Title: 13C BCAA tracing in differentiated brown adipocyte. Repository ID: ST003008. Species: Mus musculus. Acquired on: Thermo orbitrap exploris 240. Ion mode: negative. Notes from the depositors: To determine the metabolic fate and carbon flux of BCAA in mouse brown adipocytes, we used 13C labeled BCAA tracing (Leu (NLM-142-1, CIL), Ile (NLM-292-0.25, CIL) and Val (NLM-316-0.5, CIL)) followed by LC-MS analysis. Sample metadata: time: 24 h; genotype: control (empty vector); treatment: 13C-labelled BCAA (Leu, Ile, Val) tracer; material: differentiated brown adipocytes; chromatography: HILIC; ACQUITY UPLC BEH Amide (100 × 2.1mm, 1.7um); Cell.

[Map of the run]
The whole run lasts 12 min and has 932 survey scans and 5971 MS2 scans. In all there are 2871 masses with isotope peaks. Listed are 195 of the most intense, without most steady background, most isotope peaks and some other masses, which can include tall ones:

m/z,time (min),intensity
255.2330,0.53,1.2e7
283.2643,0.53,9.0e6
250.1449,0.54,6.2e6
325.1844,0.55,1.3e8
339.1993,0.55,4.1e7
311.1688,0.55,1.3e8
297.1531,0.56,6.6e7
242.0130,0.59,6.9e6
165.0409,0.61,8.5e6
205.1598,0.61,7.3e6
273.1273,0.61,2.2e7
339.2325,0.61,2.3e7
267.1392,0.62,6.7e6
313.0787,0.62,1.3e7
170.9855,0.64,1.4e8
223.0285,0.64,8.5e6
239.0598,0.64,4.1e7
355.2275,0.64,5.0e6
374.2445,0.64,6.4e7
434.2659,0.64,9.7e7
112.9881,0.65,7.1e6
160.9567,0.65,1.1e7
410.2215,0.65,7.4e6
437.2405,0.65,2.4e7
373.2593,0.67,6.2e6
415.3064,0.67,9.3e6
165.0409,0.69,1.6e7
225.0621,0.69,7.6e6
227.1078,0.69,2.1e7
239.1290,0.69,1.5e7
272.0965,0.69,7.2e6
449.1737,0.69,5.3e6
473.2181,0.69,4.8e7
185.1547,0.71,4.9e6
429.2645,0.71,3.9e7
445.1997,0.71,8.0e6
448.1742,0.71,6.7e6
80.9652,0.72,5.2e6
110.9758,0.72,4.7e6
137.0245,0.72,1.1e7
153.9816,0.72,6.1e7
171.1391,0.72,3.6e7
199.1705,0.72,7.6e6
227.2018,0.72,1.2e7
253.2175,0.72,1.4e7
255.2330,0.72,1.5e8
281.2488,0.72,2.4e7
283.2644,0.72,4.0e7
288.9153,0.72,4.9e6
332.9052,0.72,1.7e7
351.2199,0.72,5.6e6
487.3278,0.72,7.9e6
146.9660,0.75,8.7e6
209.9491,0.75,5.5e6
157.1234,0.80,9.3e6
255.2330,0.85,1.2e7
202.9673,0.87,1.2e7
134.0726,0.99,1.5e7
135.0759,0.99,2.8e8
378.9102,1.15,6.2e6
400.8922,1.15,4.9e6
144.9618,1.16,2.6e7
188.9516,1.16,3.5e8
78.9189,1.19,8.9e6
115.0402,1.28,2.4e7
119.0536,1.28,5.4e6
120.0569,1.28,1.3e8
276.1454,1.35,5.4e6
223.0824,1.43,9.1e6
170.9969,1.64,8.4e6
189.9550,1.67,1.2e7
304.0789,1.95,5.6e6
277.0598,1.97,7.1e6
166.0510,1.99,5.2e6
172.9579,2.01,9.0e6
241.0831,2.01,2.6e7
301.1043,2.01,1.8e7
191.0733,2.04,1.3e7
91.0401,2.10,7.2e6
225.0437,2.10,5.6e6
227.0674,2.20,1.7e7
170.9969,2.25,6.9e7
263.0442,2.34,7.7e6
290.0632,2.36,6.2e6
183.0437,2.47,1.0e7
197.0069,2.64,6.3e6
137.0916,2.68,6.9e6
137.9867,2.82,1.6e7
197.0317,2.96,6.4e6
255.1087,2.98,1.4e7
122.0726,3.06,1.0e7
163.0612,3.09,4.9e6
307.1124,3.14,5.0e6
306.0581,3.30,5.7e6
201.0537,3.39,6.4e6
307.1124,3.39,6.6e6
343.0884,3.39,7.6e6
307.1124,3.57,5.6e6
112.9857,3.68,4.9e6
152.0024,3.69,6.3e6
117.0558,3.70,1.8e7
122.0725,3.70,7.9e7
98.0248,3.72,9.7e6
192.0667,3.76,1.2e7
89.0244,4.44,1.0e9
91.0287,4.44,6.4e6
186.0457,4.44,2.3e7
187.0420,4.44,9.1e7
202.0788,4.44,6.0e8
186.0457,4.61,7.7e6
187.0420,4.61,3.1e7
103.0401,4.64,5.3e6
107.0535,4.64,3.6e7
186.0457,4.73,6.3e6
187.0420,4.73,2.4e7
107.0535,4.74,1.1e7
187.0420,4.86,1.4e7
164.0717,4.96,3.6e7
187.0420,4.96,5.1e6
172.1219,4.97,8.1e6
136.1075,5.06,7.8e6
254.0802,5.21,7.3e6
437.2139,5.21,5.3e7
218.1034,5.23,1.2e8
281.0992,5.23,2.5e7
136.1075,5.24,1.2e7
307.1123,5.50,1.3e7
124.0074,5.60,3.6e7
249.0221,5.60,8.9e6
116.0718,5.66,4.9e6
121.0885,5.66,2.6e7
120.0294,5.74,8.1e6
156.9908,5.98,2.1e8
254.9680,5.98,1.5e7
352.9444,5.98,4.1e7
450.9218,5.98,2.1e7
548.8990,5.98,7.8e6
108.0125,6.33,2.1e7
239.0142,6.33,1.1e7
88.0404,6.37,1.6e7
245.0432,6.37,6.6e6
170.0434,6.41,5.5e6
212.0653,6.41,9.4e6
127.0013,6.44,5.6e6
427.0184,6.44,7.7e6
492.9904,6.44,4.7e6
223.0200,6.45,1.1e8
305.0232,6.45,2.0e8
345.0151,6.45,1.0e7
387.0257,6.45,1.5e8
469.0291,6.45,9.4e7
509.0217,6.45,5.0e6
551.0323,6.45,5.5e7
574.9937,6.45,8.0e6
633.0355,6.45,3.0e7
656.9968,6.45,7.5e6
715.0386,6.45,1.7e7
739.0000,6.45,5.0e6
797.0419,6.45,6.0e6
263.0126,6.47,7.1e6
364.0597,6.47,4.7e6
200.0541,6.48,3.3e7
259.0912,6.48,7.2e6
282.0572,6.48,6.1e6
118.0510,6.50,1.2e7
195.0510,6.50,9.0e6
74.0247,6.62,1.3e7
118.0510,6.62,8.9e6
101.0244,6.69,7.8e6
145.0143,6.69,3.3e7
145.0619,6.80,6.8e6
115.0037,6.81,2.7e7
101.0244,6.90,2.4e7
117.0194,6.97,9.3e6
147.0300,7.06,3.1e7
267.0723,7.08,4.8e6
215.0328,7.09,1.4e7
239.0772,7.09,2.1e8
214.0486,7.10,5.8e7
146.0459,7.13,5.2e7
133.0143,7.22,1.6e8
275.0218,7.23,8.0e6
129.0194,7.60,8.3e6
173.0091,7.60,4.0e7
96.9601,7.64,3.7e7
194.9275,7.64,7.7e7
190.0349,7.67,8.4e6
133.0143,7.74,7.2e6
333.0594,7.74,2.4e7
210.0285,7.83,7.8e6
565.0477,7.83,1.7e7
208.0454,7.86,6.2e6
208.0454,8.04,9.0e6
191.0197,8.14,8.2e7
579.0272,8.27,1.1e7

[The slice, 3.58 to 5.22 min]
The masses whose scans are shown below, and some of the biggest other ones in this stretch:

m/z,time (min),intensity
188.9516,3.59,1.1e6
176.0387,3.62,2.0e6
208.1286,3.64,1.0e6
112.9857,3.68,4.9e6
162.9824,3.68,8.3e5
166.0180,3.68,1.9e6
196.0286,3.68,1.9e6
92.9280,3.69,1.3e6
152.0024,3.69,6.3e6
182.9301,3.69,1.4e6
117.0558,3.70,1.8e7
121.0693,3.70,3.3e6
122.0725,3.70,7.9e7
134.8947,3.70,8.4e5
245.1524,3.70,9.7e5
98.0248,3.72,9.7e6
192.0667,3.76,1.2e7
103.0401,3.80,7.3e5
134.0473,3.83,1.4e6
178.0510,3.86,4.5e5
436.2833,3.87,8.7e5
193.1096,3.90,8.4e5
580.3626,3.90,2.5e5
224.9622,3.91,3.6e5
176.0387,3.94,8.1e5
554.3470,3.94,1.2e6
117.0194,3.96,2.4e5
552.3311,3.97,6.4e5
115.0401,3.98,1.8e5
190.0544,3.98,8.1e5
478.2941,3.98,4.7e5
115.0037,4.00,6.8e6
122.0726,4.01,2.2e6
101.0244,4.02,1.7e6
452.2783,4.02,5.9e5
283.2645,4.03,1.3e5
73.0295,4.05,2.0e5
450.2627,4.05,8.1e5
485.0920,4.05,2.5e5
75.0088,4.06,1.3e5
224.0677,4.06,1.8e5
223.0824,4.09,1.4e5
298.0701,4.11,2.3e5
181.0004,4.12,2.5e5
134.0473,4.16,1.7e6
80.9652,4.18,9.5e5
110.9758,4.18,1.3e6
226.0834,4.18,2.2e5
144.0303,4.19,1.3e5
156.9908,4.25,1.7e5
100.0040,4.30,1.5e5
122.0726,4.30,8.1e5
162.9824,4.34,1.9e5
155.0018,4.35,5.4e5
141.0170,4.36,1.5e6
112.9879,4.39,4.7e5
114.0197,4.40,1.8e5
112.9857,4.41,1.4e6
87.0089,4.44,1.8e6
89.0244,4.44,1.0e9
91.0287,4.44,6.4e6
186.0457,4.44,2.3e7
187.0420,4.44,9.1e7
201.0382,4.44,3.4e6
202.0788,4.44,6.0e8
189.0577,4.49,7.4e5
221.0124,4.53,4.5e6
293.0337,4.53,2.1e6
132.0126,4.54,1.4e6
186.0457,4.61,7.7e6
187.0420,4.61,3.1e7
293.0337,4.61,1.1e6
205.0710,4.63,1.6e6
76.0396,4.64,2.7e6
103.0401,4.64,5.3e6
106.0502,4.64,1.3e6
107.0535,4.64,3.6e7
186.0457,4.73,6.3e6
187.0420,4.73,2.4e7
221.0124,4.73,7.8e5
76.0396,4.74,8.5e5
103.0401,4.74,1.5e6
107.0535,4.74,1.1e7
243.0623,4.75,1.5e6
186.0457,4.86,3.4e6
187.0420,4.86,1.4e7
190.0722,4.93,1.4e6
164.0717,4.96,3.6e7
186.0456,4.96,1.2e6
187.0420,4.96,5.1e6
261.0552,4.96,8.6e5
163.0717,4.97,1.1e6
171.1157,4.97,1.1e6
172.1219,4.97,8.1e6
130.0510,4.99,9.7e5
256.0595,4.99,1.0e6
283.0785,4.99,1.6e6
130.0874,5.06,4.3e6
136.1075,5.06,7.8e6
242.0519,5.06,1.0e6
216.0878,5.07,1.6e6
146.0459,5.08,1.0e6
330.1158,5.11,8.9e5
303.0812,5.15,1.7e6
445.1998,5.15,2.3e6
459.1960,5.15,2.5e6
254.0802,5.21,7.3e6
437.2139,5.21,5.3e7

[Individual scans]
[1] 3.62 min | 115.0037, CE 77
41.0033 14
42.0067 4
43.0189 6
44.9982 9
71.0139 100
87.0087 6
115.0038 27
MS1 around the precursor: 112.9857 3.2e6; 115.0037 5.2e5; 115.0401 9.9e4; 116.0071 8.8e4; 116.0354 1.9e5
Mass differences fit CO2 to 71.0139, C2H2O3 to 41.0033. Fragments with one fitting formula: 87.0087 C3H3O3-, 71.0139 C3H3O2-, 43.0189 C2H3O-, 41.0033 C2HO-. No formula scored well. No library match.

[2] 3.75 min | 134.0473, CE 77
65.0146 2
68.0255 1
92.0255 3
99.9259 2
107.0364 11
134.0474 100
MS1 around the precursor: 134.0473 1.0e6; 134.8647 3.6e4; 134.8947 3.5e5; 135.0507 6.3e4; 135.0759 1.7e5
Mass differences fit HCN to 107.0364. Assigned product ions: 107.0364 C4H3N4-, 92.0255 C4H2N3-. Likely Adenine, Nc1nc[nH]c2ncnc1-2 (C5H5N5, [M-H]-). Confidence 0.75.
Structure candidates for C5H5N5 [M-H]-, most likely first:
  Adenine, Nc1nc[nH]c2ncnc1-2, p=75%
  something else, p=25%

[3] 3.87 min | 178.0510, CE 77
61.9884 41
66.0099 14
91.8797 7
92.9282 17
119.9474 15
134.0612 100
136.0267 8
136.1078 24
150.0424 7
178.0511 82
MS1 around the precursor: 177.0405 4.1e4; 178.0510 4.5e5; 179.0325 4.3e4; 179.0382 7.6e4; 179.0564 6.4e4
Ion formula C9H8NO3-; adduct and structure open. Confidence 0.99. Likely class: Benzene and substituted derivatives.

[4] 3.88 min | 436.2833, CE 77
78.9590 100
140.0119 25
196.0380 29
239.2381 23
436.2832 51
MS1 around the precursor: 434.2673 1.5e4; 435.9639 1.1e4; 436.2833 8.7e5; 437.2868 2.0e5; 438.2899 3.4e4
Fragment formulas: 239.2381 C16H31O-, 196.0380 C5H11NO5P-, 140.0119 C2H7NO4P-, 78.9590 O3P-. Ion formula C21H43NO6P-; adduct and structure open. Confidence 1.00.

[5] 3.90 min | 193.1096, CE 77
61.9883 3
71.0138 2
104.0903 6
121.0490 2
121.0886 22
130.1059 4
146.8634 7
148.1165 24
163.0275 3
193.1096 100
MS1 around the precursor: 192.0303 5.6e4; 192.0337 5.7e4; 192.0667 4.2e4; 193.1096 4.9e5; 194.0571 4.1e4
No formula scored well. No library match.

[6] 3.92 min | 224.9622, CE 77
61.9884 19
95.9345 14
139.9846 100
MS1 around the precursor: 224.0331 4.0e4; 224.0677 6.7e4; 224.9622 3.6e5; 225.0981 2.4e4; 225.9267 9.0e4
Likely inorganic or metal-containing ion. Confidence 0.80.

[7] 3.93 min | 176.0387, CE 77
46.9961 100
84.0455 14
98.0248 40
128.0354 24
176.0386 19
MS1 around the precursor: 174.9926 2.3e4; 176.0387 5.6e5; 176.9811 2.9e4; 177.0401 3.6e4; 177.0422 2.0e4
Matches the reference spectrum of N-formyl-l-methionine. Formula C6H11NO3S, ion [M-H]-, structure CSCCC(N=CO)C(=O)O.

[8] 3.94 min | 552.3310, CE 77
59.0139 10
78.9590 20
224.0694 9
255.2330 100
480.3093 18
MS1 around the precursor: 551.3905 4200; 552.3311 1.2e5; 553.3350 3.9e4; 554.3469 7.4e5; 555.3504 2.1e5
Peaks explained: 480.3093 C23H47NO7P-, 255.2330 C16H31O2-, 78.9590 O3P-, 59.0139 C2H3O2-. A weak lead: PC 18:0;O, C26H52NO9P, [M-H]-. Confidence 0.75.

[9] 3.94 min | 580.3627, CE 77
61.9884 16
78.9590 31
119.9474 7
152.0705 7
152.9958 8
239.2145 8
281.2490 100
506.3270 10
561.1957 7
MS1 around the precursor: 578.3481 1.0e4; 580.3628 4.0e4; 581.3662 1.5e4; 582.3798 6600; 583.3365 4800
Fragments: 281.2490 C18H33O2-, 78.9590 O3P-. Ion formula C28H55NO9P-; adduct and structure open. Confidence 0.93.

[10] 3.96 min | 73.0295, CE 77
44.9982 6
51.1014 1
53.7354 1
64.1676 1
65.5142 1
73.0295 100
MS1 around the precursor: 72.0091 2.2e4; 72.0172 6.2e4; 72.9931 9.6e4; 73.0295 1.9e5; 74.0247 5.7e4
Mass differences fit C2H4 to 44.9982. Ion formula C3H5O2-; adduct and structure open. A better scan would help confirm this. Confidence 0.98.
Structure candidates for C3H6O2 [M-H]-, most likely first:
  propionate, CCC(=O)O, p=14%
  Hydroxyacetone, CC(=O)CO, p=8%
  something else, p=78%

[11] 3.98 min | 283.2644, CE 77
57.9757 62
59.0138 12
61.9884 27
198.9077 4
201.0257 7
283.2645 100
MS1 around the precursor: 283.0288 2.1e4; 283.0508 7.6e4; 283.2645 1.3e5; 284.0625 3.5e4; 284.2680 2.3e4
Ion formula C18H35O2-; adduct and structure open.

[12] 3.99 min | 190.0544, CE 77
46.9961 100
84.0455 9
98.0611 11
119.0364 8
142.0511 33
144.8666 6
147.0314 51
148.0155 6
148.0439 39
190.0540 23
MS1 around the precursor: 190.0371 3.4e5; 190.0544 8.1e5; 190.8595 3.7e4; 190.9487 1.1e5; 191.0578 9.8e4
Peaks explained: 148.0439 C5H10NO2S-, 142.0511 C6H8NO3-, 98.0611 C5H8NO-, 84.0455 C4H6NO-, 46.9961 CH3S-. Ion formula C7H12NO3S-; adduct and structure open. Confidence 1.00. Likely class: Carboxylic acids and derivatives.

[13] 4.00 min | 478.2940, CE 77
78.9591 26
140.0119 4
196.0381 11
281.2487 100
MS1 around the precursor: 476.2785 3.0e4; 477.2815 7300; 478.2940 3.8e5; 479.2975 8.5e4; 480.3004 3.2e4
Assigned product ions: 281.2487 C18H33O2-, 196.0381 C5H11NO5P-, 140.0119 C2H7NO4P-, 78.9591 O3P-. LPE 18:1, C23H46NO7P, [M-H]-; lysophosphatidylethanolamine by its class-specific fragments.

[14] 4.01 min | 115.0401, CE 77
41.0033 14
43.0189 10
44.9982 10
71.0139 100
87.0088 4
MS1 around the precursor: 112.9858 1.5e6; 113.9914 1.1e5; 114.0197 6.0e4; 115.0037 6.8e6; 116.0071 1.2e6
Peaks explained: 71.0139 C3H3O2-, 43.0189 C2H3O-, 41.0033 C2HO-. Ion formula C5H7O3-; adduct and structure open. Confidence 1.00.

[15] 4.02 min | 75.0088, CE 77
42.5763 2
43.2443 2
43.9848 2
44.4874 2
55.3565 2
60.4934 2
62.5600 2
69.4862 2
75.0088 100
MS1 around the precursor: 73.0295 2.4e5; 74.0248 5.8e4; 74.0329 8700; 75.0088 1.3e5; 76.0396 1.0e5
Ion formula C2H3O3-; adduct and structure open. A better scan would help confirm this.

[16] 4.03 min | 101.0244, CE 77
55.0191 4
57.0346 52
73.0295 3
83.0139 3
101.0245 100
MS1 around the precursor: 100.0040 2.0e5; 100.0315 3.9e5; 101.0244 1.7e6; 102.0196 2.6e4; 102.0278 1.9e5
Peaks explained: 83.0139 C4H3O2-, 73.0295 C3H5O2-, 57.0346 C3H5O-, 55.0191 C3H3O-. Ion formula C4H5O3-; adduct and structure open. Confidence 1.00.

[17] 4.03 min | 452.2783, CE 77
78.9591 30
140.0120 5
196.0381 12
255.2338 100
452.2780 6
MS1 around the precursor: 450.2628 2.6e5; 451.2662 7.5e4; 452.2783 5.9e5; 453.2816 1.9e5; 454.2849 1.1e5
Assigned product ions: 255.2338 C16H31O2-, 196.0381 C5H11NO5P-, 140.0120 C2H7NO4P-, 78.9591 O3P-. lysophosphatidylethanolamine; LPE 16:0; C21H44NO7P; [M-H]-.

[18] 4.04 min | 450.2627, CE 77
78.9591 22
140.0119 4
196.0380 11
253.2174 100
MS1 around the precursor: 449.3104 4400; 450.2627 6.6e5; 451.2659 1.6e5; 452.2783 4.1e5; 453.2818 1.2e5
Level 3: LPE 16:1 | C21H42NO7P | [M-H]-.

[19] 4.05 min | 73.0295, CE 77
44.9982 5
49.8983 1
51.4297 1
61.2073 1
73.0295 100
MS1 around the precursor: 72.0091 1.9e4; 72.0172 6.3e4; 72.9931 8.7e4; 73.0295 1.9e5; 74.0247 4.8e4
Mass differences fit C2H4 to 44.9982. Ion formula C3H5O2-; adduct and structure open. A better scan would help confirm this. Confidence 0.98.
Structure candidates for C3H6O2 [M-H]-, most likely first:
  propionate, CCC(=O)O, p=26%
  something else, p=74%

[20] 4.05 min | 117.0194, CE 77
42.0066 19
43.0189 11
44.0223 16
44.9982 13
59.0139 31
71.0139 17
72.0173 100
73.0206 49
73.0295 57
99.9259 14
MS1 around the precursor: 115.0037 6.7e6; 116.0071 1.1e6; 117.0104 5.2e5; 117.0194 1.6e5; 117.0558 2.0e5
Mass differences fit CO2 to 73.0295. Fragments with one fitting formula: 73.0295 C3H5O2-, 71.0139 C3H3O2-, 59.0139 C2H3O2-, 43.0189 C2H3O-. No formula scored well. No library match. The spectrum may be mixed.

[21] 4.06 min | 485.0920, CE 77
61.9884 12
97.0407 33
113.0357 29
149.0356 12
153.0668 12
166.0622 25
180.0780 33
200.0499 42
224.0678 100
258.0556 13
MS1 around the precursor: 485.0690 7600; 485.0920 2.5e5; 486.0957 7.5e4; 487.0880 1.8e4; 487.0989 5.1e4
Likely magnesium adduct ion: MgC17H22N4O9Cl-. Confidence 0.55.

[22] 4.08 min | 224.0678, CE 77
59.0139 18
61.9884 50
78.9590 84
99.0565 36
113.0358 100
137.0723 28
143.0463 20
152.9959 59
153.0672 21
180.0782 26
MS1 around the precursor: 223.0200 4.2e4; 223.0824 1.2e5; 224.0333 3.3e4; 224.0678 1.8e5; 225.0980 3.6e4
Mass differences fit CO2 to 180.0782. Ion formula C9H10N3O4-; adduct and structure open. A better scan would help confirm this. Confidence 0.98.

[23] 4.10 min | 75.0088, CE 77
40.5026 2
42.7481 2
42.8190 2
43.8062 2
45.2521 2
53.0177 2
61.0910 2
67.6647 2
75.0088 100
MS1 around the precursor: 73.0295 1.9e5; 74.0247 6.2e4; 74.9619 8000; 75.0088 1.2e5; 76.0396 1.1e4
Ion formula C2H3O3-; adduct and structure open. A better scan would help confirm this.

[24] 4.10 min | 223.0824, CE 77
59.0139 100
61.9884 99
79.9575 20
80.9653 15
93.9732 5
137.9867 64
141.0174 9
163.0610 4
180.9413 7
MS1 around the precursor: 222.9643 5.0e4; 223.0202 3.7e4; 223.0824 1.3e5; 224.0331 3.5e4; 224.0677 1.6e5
Peaks explained: 163.0610 C6H11O5-, 59.0139 C2H3O2-. Tentative composition C8H15O7-. Much of the strong signal is not assigned to this ion.

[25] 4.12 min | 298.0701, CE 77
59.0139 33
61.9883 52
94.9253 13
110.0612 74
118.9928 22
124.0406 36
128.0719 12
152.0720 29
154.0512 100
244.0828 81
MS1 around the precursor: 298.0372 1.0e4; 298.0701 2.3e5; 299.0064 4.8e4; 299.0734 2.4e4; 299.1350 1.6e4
Fragments with one fitting formula: 154.0512 C7H8NO3-, 152.0720 C8H10NO2-, 124.0406 C6H6NO2-, 110.0612 C6H8NO-, 59.0139 C2H3O2-. Tentative formulas, best first: C10H17ClNO7- 0.23. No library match.

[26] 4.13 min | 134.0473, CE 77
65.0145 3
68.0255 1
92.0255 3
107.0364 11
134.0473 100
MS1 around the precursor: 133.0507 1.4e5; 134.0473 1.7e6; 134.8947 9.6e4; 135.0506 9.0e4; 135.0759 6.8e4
Peaks explained: 107.0364 C4H3N4-, 92.0255 C4H2N3-, 65.0145 C3HN2-. [M-H]- of C5H5N5: Adenine, Nc1nc[nH]c2ncnc1-2. Confidence 0.95.
Structure candidates for C5H5N5 [M-H]-, most likely first:
  Adenine, Nc1nc[nH]c2ncnc1-2, p=95%
  something else, p=5%

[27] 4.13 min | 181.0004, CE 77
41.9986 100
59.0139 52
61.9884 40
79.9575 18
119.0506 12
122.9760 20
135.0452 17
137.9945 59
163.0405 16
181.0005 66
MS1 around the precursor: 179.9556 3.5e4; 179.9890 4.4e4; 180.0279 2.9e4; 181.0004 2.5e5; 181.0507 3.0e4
Mass differences fit HNCO to 137.9945. Fragments with one fitting formula: 59.0139 C2H3O2-. No formula scored well. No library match.

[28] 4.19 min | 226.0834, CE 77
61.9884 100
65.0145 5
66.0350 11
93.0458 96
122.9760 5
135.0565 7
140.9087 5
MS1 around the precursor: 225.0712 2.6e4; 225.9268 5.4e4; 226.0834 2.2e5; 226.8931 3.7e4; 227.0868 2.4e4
Assigned product ions: 93.0458 C5H5N2-, 66.0350 C4H4N-. Ion formula C9H12N3O4-; adduct and structure open. Confidence 1.00.

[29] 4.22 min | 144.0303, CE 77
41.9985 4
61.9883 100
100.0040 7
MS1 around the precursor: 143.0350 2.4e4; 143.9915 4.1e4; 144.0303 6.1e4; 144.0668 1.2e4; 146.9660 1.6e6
Assigned product ions: 100.0040 C3H2NO3-, 41.9985 CNO-. Ion formula C5H6NO4-; adduct and structure open. Confidence 0.98.

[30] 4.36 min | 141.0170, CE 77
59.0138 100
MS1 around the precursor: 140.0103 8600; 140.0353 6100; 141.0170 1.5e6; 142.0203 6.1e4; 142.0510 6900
C4H6NaO4-; most likely C4H8O4 as [M+Na-2H]-. No structure assigned. This ion alone may not settle the call. Confidence 0.92.

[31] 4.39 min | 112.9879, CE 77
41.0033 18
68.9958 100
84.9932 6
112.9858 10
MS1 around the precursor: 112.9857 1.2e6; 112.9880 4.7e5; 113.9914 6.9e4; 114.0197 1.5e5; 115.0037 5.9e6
Fragments: 84.9932 C3HO3-, 41.0033 C2HO-. C4HO4-; most likely C4H2O4 as [M-H]-. No structure assigned.

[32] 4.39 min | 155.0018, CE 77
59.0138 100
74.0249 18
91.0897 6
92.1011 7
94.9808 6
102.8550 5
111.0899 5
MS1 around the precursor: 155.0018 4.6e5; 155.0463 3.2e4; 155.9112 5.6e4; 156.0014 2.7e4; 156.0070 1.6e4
Assigned product ions: 94.9808 CH3O3S-, 59.0138 C2H3O2-. Tentative composition C3H7O5S-. Confidence 0.51.
Structure candidates for C3H8O5S [M-H]-, most likely first:
  methyl 1,2-dihydroxyethanesulfonate, COS(=O)(=O)C(O)CO, p=12%
  something else, p=88%

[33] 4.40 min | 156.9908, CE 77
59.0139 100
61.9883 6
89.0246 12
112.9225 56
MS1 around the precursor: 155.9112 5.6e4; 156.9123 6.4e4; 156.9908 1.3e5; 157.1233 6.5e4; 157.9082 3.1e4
Mass differences fit H3PO4 to 59.0139. Fragments with one fitting formula: 89.0246 C3H5O3-, 59.0139 C2H3O2-. No formula scored well. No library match. The spectrum may be mixed.

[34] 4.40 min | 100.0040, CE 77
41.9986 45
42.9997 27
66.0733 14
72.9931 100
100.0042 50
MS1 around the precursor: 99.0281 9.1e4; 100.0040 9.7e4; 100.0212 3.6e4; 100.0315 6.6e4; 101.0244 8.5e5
Mass differences fit HCN to 72.9931. Peaks explained: 72.9931 C2HO3-, 41.9986 CNO-. C3H2NO3-; most likely C3H3NO3 as [M-H]-. No structure assigned. Confidence 0.75. The spectrum may be mixed.

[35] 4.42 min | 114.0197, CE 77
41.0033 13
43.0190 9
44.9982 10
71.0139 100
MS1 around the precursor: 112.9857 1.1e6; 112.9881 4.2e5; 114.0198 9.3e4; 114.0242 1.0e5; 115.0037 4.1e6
Mass differences fit HNCO to 71.0139. Fragments with one fitting formula: 71.0139 C3H3O2-, 43.0190 C2H3O-, 41.0033 C2HO-. No formula scored well. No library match. The spectrum may be mixed.

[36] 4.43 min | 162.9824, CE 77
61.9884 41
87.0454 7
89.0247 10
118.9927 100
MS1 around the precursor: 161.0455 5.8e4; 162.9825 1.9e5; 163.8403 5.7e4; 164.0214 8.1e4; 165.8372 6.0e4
Mass differences fit CO2 to 118.9927. Tentative composition C3F5O2-. Confidence 0.87.

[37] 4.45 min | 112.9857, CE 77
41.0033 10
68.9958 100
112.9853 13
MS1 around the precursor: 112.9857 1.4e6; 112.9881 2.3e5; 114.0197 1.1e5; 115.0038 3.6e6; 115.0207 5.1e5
Mass differences fit CO2 to 68.9958. Likely Trifluoroacetic acid, O=C(O)C(F)(F)F (C2HF3O2, [M-H]-). A better scan would help confirm this. Confidence 0.78.
Structure candidates for C2HF3O2 [M-H]-, most likely first:
  Trifluoroacetic acid, O=C(O)C(F)(F)F, p=78%
  something else, p=22%

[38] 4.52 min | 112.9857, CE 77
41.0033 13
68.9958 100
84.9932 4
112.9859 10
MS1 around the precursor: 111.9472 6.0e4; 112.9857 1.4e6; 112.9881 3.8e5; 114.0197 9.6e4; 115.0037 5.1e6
Mass differences fit CO2 to 68.9958. Likely Trifluoroacetic acid, O=C(O)C(F)(F)F (C2HF3O2, [M-H]-). Confidence 0.81.
Structure candidates for C2HF3O2 [M-H]-, most likely first:
  Trifluoroacetic acid, O=C(O)C(F)(F)F, p=81%
  something else, p=19%

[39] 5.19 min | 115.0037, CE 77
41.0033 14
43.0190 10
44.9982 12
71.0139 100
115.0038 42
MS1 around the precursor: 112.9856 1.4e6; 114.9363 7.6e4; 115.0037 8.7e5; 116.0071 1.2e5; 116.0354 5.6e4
Mass differences fit CO2 to 71.0139, C2H2O3 to 41.0033. Assigned ions: 71.0139 C3H3O2-, 44.9982 CHO2-, 43.0190 C2H3O-, 41.0033 C2HO-. Tentatively Fumaric acid, O=C(O)C=CC(=O)O (C4H4O4, [M-H]-). Confidence 0.66.
Structure candidates for C4H4O4 [M-H]-, most likely first:
  Fumaric acid, O=C(O)C=CC(=O)O, p=66%
  2-formyl-3-hydroxyprop-2-enoic acid, O=CC(=CO)C(=O)O, p=3%
  O=CC=C(O)C(=O)O (in silico), p=3%
  something else, p=28%

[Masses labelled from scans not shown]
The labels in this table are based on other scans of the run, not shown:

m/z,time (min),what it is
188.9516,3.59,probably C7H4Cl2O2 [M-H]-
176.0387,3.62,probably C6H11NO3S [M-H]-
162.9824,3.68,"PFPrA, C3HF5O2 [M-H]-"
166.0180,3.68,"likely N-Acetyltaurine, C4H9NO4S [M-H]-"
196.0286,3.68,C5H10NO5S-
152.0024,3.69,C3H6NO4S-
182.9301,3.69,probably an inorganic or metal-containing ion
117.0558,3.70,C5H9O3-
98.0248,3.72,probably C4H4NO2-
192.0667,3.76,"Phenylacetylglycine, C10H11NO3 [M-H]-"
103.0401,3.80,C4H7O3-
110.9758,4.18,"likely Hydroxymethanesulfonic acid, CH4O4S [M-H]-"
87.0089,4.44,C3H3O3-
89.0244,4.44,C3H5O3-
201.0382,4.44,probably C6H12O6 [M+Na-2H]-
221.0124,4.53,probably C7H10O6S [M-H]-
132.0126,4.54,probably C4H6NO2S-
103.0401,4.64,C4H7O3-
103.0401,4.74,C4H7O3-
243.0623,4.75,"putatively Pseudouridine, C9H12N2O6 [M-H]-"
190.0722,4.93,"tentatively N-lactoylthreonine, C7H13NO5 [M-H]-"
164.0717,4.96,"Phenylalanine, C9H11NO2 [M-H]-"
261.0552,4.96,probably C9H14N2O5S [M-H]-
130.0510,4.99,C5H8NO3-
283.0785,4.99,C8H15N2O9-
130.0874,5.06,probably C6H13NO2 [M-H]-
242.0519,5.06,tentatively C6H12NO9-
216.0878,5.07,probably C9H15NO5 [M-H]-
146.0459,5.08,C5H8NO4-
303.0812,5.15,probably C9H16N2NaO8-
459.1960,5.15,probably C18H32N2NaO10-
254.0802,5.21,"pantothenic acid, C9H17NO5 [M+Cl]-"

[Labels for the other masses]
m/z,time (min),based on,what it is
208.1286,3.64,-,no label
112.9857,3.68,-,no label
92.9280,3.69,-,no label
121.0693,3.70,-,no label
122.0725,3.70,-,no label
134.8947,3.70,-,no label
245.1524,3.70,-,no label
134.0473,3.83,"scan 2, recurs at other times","likely Adenine, C5H5N5 [M-H]- (perhaps background, or a peak's tail)"
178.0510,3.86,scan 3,C9H8NO3-
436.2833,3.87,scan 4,C21H43NO6P-
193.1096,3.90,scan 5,no label
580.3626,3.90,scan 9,C28H55NO9P-
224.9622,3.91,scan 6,probably an inorganic or metal-containing ion
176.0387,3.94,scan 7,"putatively N-formyl-l-methionine, C6H11NO3S [M-H]-"
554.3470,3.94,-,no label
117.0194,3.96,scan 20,no label
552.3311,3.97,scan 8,"tentatively PC 18:0;O, C26H52NO9P [M-H]-"
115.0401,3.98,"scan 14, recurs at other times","C5H7O3- (perhaps background, or a peak's tail)"
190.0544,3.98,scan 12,C7H12NO3S-
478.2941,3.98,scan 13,"LPE 18:1, C23H46NO7P [M-H]-"
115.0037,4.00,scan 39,"tentatively Fumaric acid, C4H4O4 [M-H]-"
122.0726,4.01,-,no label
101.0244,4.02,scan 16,C4H5O3-
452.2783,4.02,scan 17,"LPE 16:0, C21H44NO7P [M-H]-"
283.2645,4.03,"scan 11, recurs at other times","probably C18H35O2- (perhaps background, or a peak's tail)"
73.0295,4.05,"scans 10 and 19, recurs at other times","probably C3H5O2- (perhaps background, or a peak's tail)"
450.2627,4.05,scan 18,"LPE 16:1, C21H42NO7P [M-H]-"
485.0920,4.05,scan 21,probably a magnesium adduct ion
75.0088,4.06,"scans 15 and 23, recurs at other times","probably C2H3O3- (perhaps background, or a peak's tail)"
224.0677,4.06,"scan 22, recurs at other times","probably C9H10N3O4- (perhaps background, or a peak's tail)"
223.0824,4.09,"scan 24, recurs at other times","tentatively C8H15O7- (the spectrum may be mixed) (perhaps background, or a peak's tail)"
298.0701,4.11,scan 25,no label
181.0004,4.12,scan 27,no label
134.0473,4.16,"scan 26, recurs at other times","Adenine, C5H5N5 [M-H]- (perhaps background, or a peak's tail)"
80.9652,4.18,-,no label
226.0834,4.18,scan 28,C9H12N3O4-
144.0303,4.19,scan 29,C5H6NO4-
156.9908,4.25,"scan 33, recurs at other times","no label (perhaps background, or a peak's tail)"
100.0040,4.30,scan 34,probably C3H3NO3 [M-H]- (the spectrum may be mixed)
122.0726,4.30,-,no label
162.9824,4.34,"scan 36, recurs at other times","tentatively C3F5O2- (perhaps background, or a peak's tail)"
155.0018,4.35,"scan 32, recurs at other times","tentatively C3H7O5S- (perhaps background, or a peak's tail)"
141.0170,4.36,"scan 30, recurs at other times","probably C4H8O4 [M+Na-2H]- (perhaps background, or a peak's tail)"
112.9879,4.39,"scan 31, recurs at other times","probably C4H2O4 [M-H]- (perhaps background, or a peak's tail)"
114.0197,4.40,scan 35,no label
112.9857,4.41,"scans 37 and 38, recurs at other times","likely Trifluoroacetic acid, C2HF3O2 [M-H]-, usually a lab contaminant (perhaps background, or a peak's tail)"
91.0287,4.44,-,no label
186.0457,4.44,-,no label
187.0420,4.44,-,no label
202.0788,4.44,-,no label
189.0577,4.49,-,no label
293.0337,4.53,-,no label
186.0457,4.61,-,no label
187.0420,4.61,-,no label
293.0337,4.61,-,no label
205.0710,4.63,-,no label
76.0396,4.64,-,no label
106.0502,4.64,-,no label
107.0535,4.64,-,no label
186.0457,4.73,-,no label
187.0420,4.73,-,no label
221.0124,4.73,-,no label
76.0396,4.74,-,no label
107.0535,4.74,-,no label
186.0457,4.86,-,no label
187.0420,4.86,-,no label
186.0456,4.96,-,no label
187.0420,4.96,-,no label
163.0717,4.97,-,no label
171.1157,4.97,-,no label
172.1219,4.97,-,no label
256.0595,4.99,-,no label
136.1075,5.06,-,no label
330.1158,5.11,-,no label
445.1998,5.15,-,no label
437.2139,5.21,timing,probably [2M-H]- of the molecule that gives 254.0802 (pantothenic acid)

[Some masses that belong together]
- At 5.21 min, 2 masses probably come from one molecule, pantothenic acid (C9H17NO5): 254.0802 [M+Cl]- and 437.2139 [2M-H]-.